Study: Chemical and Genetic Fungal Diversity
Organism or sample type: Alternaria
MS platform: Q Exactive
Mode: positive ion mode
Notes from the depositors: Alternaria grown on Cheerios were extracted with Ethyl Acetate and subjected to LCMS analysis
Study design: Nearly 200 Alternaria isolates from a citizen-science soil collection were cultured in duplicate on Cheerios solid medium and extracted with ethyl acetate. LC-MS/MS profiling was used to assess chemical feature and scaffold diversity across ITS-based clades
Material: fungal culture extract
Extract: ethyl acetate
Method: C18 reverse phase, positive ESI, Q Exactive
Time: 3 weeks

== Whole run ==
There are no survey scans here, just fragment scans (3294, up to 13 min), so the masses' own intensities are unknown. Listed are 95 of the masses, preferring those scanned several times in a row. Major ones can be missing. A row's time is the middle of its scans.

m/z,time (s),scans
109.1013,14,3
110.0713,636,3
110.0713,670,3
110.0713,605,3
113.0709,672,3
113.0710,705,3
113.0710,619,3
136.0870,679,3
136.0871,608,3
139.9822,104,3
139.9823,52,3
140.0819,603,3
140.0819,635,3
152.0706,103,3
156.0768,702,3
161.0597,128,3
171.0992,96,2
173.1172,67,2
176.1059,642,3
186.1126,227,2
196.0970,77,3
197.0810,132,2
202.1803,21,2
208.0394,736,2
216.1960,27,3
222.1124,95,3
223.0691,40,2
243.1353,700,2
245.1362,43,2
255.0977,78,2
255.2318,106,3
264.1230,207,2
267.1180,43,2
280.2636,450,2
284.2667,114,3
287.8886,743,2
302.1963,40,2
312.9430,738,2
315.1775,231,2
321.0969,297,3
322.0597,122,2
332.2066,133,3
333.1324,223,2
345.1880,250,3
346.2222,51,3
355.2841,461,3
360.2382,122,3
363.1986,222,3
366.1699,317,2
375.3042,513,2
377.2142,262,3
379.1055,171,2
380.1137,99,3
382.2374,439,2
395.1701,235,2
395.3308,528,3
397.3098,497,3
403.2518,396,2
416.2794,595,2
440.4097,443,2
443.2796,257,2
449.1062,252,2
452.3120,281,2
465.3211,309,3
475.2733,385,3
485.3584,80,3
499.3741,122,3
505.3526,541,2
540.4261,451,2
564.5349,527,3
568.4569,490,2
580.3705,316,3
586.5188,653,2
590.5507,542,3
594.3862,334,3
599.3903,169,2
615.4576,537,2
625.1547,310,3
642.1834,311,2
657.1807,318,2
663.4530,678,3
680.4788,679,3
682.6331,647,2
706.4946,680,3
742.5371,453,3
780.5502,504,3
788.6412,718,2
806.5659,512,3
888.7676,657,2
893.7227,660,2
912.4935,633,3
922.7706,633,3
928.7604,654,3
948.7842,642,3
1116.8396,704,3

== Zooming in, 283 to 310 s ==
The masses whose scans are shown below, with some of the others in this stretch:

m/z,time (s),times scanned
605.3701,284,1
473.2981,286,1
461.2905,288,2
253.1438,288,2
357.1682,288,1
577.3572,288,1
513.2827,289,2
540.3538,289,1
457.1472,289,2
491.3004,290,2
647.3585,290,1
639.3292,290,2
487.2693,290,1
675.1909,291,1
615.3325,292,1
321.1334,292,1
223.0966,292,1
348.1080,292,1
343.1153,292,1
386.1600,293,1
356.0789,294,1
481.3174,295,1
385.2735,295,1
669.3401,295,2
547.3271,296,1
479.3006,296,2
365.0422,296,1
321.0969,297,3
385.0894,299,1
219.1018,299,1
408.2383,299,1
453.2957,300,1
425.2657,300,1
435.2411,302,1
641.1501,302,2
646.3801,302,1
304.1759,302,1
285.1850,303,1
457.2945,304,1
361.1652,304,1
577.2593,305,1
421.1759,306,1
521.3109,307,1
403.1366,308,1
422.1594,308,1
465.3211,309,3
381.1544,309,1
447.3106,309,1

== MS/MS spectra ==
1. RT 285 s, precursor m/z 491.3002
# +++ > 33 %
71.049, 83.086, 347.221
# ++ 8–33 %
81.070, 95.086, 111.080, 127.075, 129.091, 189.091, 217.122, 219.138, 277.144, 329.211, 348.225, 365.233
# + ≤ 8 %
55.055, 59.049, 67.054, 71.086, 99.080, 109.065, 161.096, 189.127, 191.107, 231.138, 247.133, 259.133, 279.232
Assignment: Best ion formula, uncertain: C28H43O7+.
Annotated peaks:
  55.055 C4H7+
  59.049 C3H7O+
  67.054 C5H7+
  71.049 C4H7O+
  71.086 C5H11+
  81.070 C6H9+
  83.086 C6H11+
  95.086 C7H11+
  99.080 C6H11O+
  109.065 C7H9O+
  111.080 C7H11O+
  127.075 C7H11O2+
  129.091 C7H13O2+
  161.096 C11H13O+
  189.091 C12H13O2+
  189.127 C13H17O+
  191.107 C12H15O2+
  217.122 C14H17O2+
  219.138 C14H19O2+
  231.138 C15H19O2+
  247.133 C15H19O3+
  259.133 C16H19O3+
  277.144 C16H21O4+
  279.232 C18H31O2+
  329.211 C21H29O3+
  347.221 C21H31O4+
  365.233 C21H33O5+

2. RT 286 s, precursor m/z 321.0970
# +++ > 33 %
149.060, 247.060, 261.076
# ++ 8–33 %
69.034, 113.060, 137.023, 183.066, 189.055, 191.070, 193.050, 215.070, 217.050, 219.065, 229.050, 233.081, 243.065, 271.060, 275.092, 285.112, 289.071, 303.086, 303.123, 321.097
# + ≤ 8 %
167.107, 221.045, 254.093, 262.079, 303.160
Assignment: Likely formula C16H16O7 ([M+H]+, ion C16H17O7+).
Possible structures for C16H16O7 [M+H]+ (probability):
  11-Deoxyblennolide D, COC(=O)C1(C2OC(=O)CC2C)CC(=O)c2c(O)cccc2O1, p=0.14
  Blennolide B, COC(=O)C12Oc3cccc(O)c3C(O)=C1C(=O)CC(C)C2O, p=0.12
  not listed, p=0.74
Annotated peaks:
  69.034 C4H5O+
  113.060 C6H9O2+
  137.023 C7H5O3+
  149.060 C9H9O2+
  183.066 C9H11O4+
  189.055 C11H9O3+
  191.070 C11H11O3+
  193.050 C10H9O4+
  215.070 C13H11O3+
  217.050 C12H9O4+
  219.065 C12H11O4+
  221.045 C11H9O5+
  229.050 C13H9O4+
  233.081 C13H13O4+
  243.065 C14H11O4+
  247.060 C13H11O5+
  261.076 C14H13O5+
  271.060 C15H11O5+
  275.092 C15H15O5+
  289.071 C15H13O6+
  303.086 C16H15O6+
  321.097 precursor

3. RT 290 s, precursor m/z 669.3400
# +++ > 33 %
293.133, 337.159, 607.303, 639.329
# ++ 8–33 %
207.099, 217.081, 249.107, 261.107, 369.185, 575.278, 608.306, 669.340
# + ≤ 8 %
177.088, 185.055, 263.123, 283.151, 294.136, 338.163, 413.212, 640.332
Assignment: Best ion formula, uncertain: C24H46N12NaO9+.
Possible structures for C24H46N12O9 [M+Na]+ (probability):
  COCN(COC)c1nc(NCOCNc2nc(N(COC)COC)nc(N(COC)COC)n2)nc(N(COC)COC)n1, p=0.18
  not listed, p=0.82
Annotated peaks:
  217.081 C7H10N6NaO+
  249.107 C8H14N6NaO2+
  261.107 C9H14N6NaO2+
  263.123 C9H16N6NaO2+
  607.303 C22H40N12NaO7+
  639.329 C23H44N12NaO8+
  669.340 precursor

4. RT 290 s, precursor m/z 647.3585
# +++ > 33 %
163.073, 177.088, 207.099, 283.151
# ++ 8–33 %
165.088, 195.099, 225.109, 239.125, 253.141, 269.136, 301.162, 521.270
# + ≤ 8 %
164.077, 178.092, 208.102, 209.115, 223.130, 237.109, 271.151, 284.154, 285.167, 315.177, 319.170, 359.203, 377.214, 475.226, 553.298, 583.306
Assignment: Best ion formula, uncertain: C24H47N12O9+.
Possible structures for C24H46N12O9 [M+H]+ (probability):
  COCN(COC)c1nc(NCOCNc2nc(N(COC)COC)nc(N(COC)COC)n2)nc(N(COC)COC)n1, p=0.33
  not listed, p=0.67
Annotated peaks:
  163.073 C6H7N6+
  165.088 C6H9N6+
  177.088 C7H9N6+
  195.099 C7H11N6O+
  207.099 C8H11N6O+
  223.130 C9H15N6O+
  225.109 C8H13N6O2+
  237.109 C9H13N6O2+
  239.125 C9H15N6O2+
  253.141 C10H17N6O2+
  269.136 C10H17N6O3+
  271.151 C10H19N6O3+
  283.151 C11H19N6O3+
  315.177 C12H23N6O4+
  377.214 C14H29N6O6+
  521.270 C19H37N8O9+
  583.306 C22H39N12O7+

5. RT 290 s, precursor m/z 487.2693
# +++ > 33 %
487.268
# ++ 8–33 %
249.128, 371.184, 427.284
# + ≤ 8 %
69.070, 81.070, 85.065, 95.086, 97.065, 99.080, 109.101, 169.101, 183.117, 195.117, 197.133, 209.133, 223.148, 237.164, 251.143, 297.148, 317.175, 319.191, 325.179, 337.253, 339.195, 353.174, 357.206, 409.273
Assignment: Best ion formula, uncertain: C28H39O7+.
Annotated peaks:
  69.070 C5H9+
  81.070 C6H9+
  85.065 C5H9O+
  95.086 C7H11+
  97.065 C6H9O+
  99.080 C6H11O+
  109.101 C8H13+
  169.101 C13H13+
  183.117 C14H15+
  195.117 C15H15+
  197.133 C15H17+
  209.133 C16H17+
  223.148 C17H19+
  237.164 C18H21+
  249.128 C18H17O+
  251.143 C18H19O+
  297.148 C19H21O3+
  317.175 C19H25O4+
  319.191 C19H27O4+
  325.179 C21H25O3+
  337.253 C24H33O+
  339.195 C22H27O3+
  353.174 C22H25O4+
  357.206 C22H29O4+
  371.184 C22H27O5+
  409.273 C27H37O3+
  487.268 precursor

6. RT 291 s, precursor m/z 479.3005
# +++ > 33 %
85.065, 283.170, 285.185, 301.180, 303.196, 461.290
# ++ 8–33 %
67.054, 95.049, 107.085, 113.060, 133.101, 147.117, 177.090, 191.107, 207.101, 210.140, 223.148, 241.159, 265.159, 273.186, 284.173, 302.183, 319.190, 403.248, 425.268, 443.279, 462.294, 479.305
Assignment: Likely formula C27H42O7 ([M+H]+, ion C27H43O7+).
Annotated peaks:
  67.054 C5H7+
  85.065 C5H9O+
  95.049 C6H7O+
  107.085 C8H11+
  113.060 C6H9O2+
  133.101 C10H13+
  147.117 C11H15+
  191.107 C12H15O2+
  207.101 C12H15O3+
  210.140 C16H18+•
  223.148 C17H19+
  241.159 C17H21O+
  273.186 C18H25O2+
  285.185 C19H25O2+
  301.180 C19H25O3+
  303.196 C19H27O3+
  319.190 C19H27O4+
  403.248 C24H35O5+
  425.268 C27H37O4+
  443.279 C27H39O5+
  461.290 C27H41O6+
  479.305 precursor

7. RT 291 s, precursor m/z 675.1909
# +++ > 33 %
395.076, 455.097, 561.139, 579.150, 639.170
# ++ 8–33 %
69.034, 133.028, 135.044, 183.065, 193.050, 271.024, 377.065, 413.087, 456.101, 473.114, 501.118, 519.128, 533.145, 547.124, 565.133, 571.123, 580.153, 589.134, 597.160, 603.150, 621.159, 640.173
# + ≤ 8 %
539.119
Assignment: Likely formula C32H34O16 ([M+H]+, ion C32H35O16+).
Possible structures for C32H34O16 [M+H]+ (probability):
  COC(=O)C12Oc3ccc(-c4ccc5c(c4O)C(=O)C4(O)C(O)CC(C)C(O)C4(C(=O)OC)O5)c(O)c3C(=O)C1(O)C(O)CC(C)C2O, p=0.15
  COC(=O)C1(C(O)C(C)CC(=O)O)CC(=O)c2c(ccc(-c3ccc(O)c4c3OC(C(=O)OC)(C(O)C(C)CC(=O)O)CC4=O)c2O)O1, p=0.07
  COC(=O)C1(C(O)C(C)CC(=O)O)CC(=O)c2c(ccc(-c3ccc4c(c3O)C(=O)CC(C(=O)OC)(C(O)C(C)CC(=O)O)O4)c2O)O1, p=0.07
  not listed, p=0.71
Annotated peaks:
  69.034 C4H5O+
  133.028 C8H5O2+
  135.044 C8H7O2+
  183.065 C9H11O4+
  193.050 C10H9O4+
  377.065 C21H13O7+
  395.076 C21H15O8+
  413.087 C21H17O9+
  455.097 C23H19O10+
  473.114 C16H25O16+
  533.145 C29H25O10+
  539.119 C27H23O12+
  547.124 C29H23O11+
  561.139 C30H25O11+
  565.133 C29H25O12+
  571.123 C31H23O11+
  579.150 C30H27O12+
  589.134 C31H25O12+
  597.160 C30H29O13+
  603.150 C32H27O12+
  621.159 C32H29O13+
  639.170 C32H31O14+

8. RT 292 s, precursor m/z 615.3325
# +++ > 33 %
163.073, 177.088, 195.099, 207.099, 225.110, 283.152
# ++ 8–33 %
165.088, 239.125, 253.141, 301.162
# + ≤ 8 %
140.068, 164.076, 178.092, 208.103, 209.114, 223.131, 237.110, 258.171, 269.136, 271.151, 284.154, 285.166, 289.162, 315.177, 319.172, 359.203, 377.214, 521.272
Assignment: No formula scored well. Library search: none.

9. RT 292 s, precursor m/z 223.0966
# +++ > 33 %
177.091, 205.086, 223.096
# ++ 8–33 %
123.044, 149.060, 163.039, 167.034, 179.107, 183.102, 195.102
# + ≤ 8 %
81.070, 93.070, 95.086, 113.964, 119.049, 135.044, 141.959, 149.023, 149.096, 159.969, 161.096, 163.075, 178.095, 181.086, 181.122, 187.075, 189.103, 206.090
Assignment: Likely formula C12H14O4 ([M+H]+, ion C12H15O4+).
Possible structures for C12H14O4 [M+H]+ (probability):
  3-butyl-4,7-dihydroxy-3H-2-benzofuran-1-one, CCCCC1OC(=O)c2c(O)ccc(O)c21, p=0.11
  3-butyl-6,7-dihydroxy-3H-2-benzofuran-1-one, CCCCC1OC(=O)c2c1ccc(O)c2O, p=0.08
  6,8-dihydroxy-3-propyl-3,4-dihydroisochromen-1-one, CCCC1Cc2cc(O)cc(O)c2C(=O)O1 (in silico), p=0.05
  not listed, p=0.76
Annotated peaks:
  119.049 C8H7O+
  123.044 C7H7O2+
  135.044 C8H7O2+
  149.023 C8H5O3+
  149.060 C9H9O2+
  149.096 C10H13O+
  163.039 C9H7O3+
  163.075 C10H11O2+
  167.034 C8H7O4+
  177.091 C11H13O2+
  179.107 C11H15O2+
  181.086 C10H13O3+
  187.075 C12H11O2+
  195.102 C11H15O3+
  205.086 C12H13O3+
  223.096 precursor

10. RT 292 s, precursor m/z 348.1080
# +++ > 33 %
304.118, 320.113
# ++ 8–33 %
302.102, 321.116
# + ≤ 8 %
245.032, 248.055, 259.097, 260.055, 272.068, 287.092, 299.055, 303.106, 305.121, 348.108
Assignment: Likely formula C17H17NO7 ([M+H]+, ion C17H18NO7+).
Annotated peaks:
  259.097 C15H15O4+
  287.092 C16H15O5+
  299.055 C16H11O6+
  302.102 C16H16NO5+
  304.118 C16H18NO5+
  320.113 C16H18NO6+
  348.108 precursor

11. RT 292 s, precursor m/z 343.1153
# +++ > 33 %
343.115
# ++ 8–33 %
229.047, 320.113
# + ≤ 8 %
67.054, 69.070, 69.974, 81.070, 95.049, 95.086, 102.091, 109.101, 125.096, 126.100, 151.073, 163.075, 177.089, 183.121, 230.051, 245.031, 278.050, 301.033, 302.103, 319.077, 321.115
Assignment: Ion formula C17H20NaO6+; adduct and structure open.

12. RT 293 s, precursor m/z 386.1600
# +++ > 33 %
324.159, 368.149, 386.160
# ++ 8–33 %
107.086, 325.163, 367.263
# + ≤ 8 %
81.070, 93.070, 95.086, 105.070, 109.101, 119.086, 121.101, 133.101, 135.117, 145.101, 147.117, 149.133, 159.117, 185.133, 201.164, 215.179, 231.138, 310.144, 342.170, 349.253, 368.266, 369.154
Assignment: Likely formula C21H23NO6 ([M+H]+, ion C21H24NO6+).
Annotated peaks:
  81.070 C6H9+
  93.070 C7H9+
  95.086 C7H11+
  107.086 C8H11+
  109.101 C8H13+
  119.086 C9H11+
  121.101 C9H13+
  133.101 C10H13+
  135.117 C10H15+
  147.117 C11H15+
  231.138 C15H19O2+
  310.144 C19H20NO3+
  324.159 C20H22NO3+
  342.170 C20H24NO4+
  368.149 C21H22NO5+
  386.160 precursor

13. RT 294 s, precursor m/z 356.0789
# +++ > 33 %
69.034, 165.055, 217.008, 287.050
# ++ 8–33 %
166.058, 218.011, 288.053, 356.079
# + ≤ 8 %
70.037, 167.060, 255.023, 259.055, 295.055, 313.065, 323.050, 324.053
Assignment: Likely metal adduct ion.

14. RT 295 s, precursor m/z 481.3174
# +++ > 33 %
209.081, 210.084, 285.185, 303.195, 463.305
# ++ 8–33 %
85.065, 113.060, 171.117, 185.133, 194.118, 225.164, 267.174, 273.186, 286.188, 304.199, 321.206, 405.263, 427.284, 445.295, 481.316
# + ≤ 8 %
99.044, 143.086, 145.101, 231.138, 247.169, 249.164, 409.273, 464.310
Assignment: Likely formula C27H44O7 ([M+H]+, ion C27H45O7+).
Annotated peaks:
  85.065 C5H9O+
  99.044 C5H7O2+
  113.060 C6H9O2+
  143.086 C11H11+
  145.101 C11H13+
  171.117 C13H15+
  185.133 C14H17+
  209.081 C11H13O4+
  225.164 C17H21+
  231.138 C15H19O2+
  247.169 C16H23O2+
  249.164 C19H21+
  273.186 C18H25O2+
  303.195 C19H27O3+
  321.206 C19H29O4+
  405.263 C24H37O5+
  409.273 C27H37O3+
  427.284 C27H39O4+
  445.295 C27H41O5+
  463.305 C27H43O6+
  481.316 precursor

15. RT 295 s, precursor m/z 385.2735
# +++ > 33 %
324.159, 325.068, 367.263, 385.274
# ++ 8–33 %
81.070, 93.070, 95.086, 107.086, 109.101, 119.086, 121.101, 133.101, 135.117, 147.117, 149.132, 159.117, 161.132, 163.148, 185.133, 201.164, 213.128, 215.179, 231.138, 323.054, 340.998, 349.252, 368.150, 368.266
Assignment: Likely terpestacin, CC1=CCC2(C)C(=O)C(O)=C(C(C)CO)C2CC=C(C)C(O)CCC(C)=CCC1 (C25H38O4, [M+H-H2O]+).
Possible structures (probability):
  terpestacin, CC1=CCC2(C)C(=O)C(O)=C(C(C)CO)C2CC=C(C)C(O)CCC(C)=CCC1 as [M+H-H2O]+, p=0.76
  C=C(C)C1CCC2(C)CCC3(C)CC4C(C(=O)C(O)C4C)C(C=O)=CCC3C12 as [M+H]+, p=0.08
  not listed, p=0.16
Annotated peaks:
  81.070 C6H9+
  93.070 C7H9+
  95.086 C7H11+
  107.086 C8H11+
  109.101 C8H13+
  119.086 C9H11+
  121.101 C9H13+
  133.101 C10H13+
  135.117 C10H15+
  147.117 C11H15+
  149.132 C11H17+
  159.117 C12H15+
  161.132 C12H17+
  163.148 C12H19+
  185.133 C14H17+
  201.164 C15H21+
  213.128 C15H17O+
  215.179 C16H23+
  231.138 C15H19O2+
  349.252 C25H33O+
  367.263 C25H35O2+
  385.274 precursor

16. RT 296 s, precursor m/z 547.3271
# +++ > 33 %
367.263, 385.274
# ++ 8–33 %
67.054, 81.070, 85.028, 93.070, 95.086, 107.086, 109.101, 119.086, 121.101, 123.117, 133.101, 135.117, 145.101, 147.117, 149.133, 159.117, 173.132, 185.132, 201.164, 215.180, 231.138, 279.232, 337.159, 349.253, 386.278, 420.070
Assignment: Likely formula C31H46O8 ([M+H]+, ion C31H47O8+).
Annotated peaks:
  67.054 C5H7+
  81.070 C6H9+
  85.028 C4H5O2+
  93.070 C7H9+
  95.086 C7H11+
  107.086 C8H11+
  109.101 C8H13+
  119.086 C9H11+
  121.101 C9H13+
  123.117 C9H15+
  133.101 C10H13+
  135.117 C10H15+
  145.101 C11H13+
  147.117 C11H15+
  149.133 C11H17+
  159.117 C12H15+
  173.132 C13H17+
  185.132 C14H17+
  201.164 C15H21+
  215.180 C16H23+
  231.138 C15H19O2+
  279.232 C18H31O2+
  349.253 C25H33O+
  367.263 C25H35O2+
  385.274 C25H37O3+

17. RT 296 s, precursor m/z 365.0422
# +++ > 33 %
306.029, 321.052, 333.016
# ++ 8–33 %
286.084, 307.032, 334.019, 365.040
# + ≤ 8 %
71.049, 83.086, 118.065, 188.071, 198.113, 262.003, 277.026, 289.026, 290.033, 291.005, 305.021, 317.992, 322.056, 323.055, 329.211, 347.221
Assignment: Losses from the precursor: CH4O to 333.016, CO2 to 321.052. Low-mass fragments fit 118.065 C8H8N+, 71.049 C4H7O+. Candidate ion formulas, none certain: C17H14ClO7+ 0.41. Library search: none.

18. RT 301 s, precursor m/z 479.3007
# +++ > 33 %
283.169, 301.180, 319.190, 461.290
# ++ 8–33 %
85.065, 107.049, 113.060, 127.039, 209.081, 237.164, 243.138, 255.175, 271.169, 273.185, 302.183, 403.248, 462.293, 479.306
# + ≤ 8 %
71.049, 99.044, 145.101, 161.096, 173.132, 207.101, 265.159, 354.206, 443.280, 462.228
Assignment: Likely formula C27H42O7 ([M+H]+, ion C27H43O7+). Likely class: Steroids and steroid derivatives.
Annotated peaks:
  71.049 C4H7O+
  85.065 C5H9O+
  99.044 C5H7O2+
  107.049 C7H7O+
  113.060 C6H9O2+
  127.039 C6H7O3+
  145.101 C11H13+
  161.096 C11H13O+
  173.132 C13H17+
  207.101 C12H15O3+
  209.081 C11H13O4+
  237.164 C18H21+
  243.138 C16H19O2+
  255.175 C18H23O+
  271.169 C18H23O2+
  273.185 C18H25O2+
  301.180 C19H25O3+
  319.190 C19H27O4+
  403.248 C24H35O5+
  443.280 C27H39O5+
  461.290 C27H41O6+
  479.306 precursor

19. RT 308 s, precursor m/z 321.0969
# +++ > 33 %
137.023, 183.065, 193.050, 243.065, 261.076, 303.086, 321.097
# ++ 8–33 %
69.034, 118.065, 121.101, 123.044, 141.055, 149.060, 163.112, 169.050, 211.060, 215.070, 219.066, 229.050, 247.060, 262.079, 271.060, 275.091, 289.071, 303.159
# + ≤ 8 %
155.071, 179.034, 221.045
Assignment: Likely formula C16H16O7 ([M+H]+, ion C16H17O7+).
Possible structures for C16H16O7 [M+H]+ (probability):
  Blennolide B, COC(=O)C12Oc3cccc(O)c3C(O)=C1C(=O)CC(C)C2O, p=0.09
  11-Deoxyblennolide D, COC(=O)C1(C2OC(=O)CC2C)CC(=O)c2c(O)cccc2O1, p=0.04
  not listed, p=0.87
Annotated peaks:
  69.034 C4H5O+
  121.101 C9H13+
  123.044 C7H7O2+
  137.023 C7H5O3+
  141.055 C7H9O3+
  149.060 C9H9O2+
  155.071 C8H11O3+
  169.050 C8H9O4+
  179.034 C9H7O4+
  183.065 C9H11O4+
  193.050 C10H9O4+
  211.060 C10H11O5+
  215.070 C13H11O3+
  219.066 C12H11O4+
  221.045 C11H9O5+
  229.050 C13H9O4+
  243.065 C14H11O4+
  247.060 C13H11O5+
  261.076 C14H13O5+
  271.060 C15H11O5+
  275.091 C15H15O5+
  289.071 C15H13O6+
  303.086 C16H15O6+
  321.097 precursor

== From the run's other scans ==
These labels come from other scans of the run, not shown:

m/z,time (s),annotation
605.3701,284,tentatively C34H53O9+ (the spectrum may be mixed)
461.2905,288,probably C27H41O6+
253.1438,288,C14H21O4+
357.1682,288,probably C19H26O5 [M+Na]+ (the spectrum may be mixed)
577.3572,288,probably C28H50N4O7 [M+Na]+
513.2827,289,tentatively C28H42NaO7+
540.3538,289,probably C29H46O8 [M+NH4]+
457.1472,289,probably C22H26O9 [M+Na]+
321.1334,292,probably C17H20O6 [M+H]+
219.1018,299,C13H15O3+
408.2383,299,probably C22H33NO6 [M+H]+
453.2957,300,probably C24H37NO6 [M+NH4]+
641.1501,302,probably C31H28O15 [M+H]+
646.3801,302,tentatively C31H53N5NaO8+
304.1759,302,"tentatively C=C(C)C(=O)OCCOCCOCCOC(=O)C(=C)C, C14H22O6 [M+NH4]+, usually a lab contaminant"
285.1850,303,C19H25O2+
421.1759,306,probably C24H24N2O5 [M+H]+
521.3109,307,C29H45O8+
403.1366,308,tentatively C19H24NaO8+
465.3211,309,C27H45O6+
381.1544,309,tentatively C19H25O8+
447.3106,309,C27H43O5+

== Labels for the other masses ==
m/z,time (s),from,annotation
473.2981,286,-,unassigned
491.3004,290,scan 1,tentatively C28H43O7+
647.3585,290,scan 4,tentatively C24H47N12O9+
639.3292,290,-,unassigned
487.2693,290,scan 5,tentatively C28H39O7+
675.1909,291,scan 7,probably C32H34O16 [M+H]+
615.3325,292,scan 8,unassigned
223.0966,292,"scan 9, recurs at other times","probably C12H14O4 [M+H]+ (perhaps background, or a peak's tail)"
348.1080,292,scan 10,probably C17H17NO7 [M+H]+
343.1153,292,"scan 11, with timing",probably [M+Na]+ of the molecule that gives 321.1334 (C17H20O6)
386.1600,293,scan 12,probably C21H23NO6 [M+H]+
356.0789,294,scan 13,probably a metal adduct ion
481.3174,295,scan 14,probably C27H44O7 [M+H]+
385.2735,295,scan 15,"likely terpestacin, C25H38O4 [M+H-H2O]+"
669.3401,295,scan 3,tentatively C24H46N12NaO9+
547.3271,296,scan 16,probably C31H46O8 [M+H]+
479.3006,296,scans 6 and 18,probably C27H42O7 [M+H]+
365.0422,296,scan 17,unassigned
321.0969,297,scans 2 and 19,probably C16H16O7 [M+H]+
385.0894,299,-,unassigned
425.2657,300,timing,probably [M+NH4]+ of the molecule that gives 408.2383 (C22H33NO6)
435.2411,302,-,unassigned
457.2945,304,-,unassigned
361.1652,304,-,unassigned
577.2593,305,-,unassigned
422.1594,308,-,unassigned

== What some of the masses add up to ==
- At 292 s, 2 masses probably come from one molecule, C17H20O6: 321.1334 [M+H]+ and 343.1153 [M+Na]+.
- At 299 s, 2 masses probably come from one molecule, C22H33NO6: 408.2383 [M+H]+ and 425.2657 [M+NH4]+.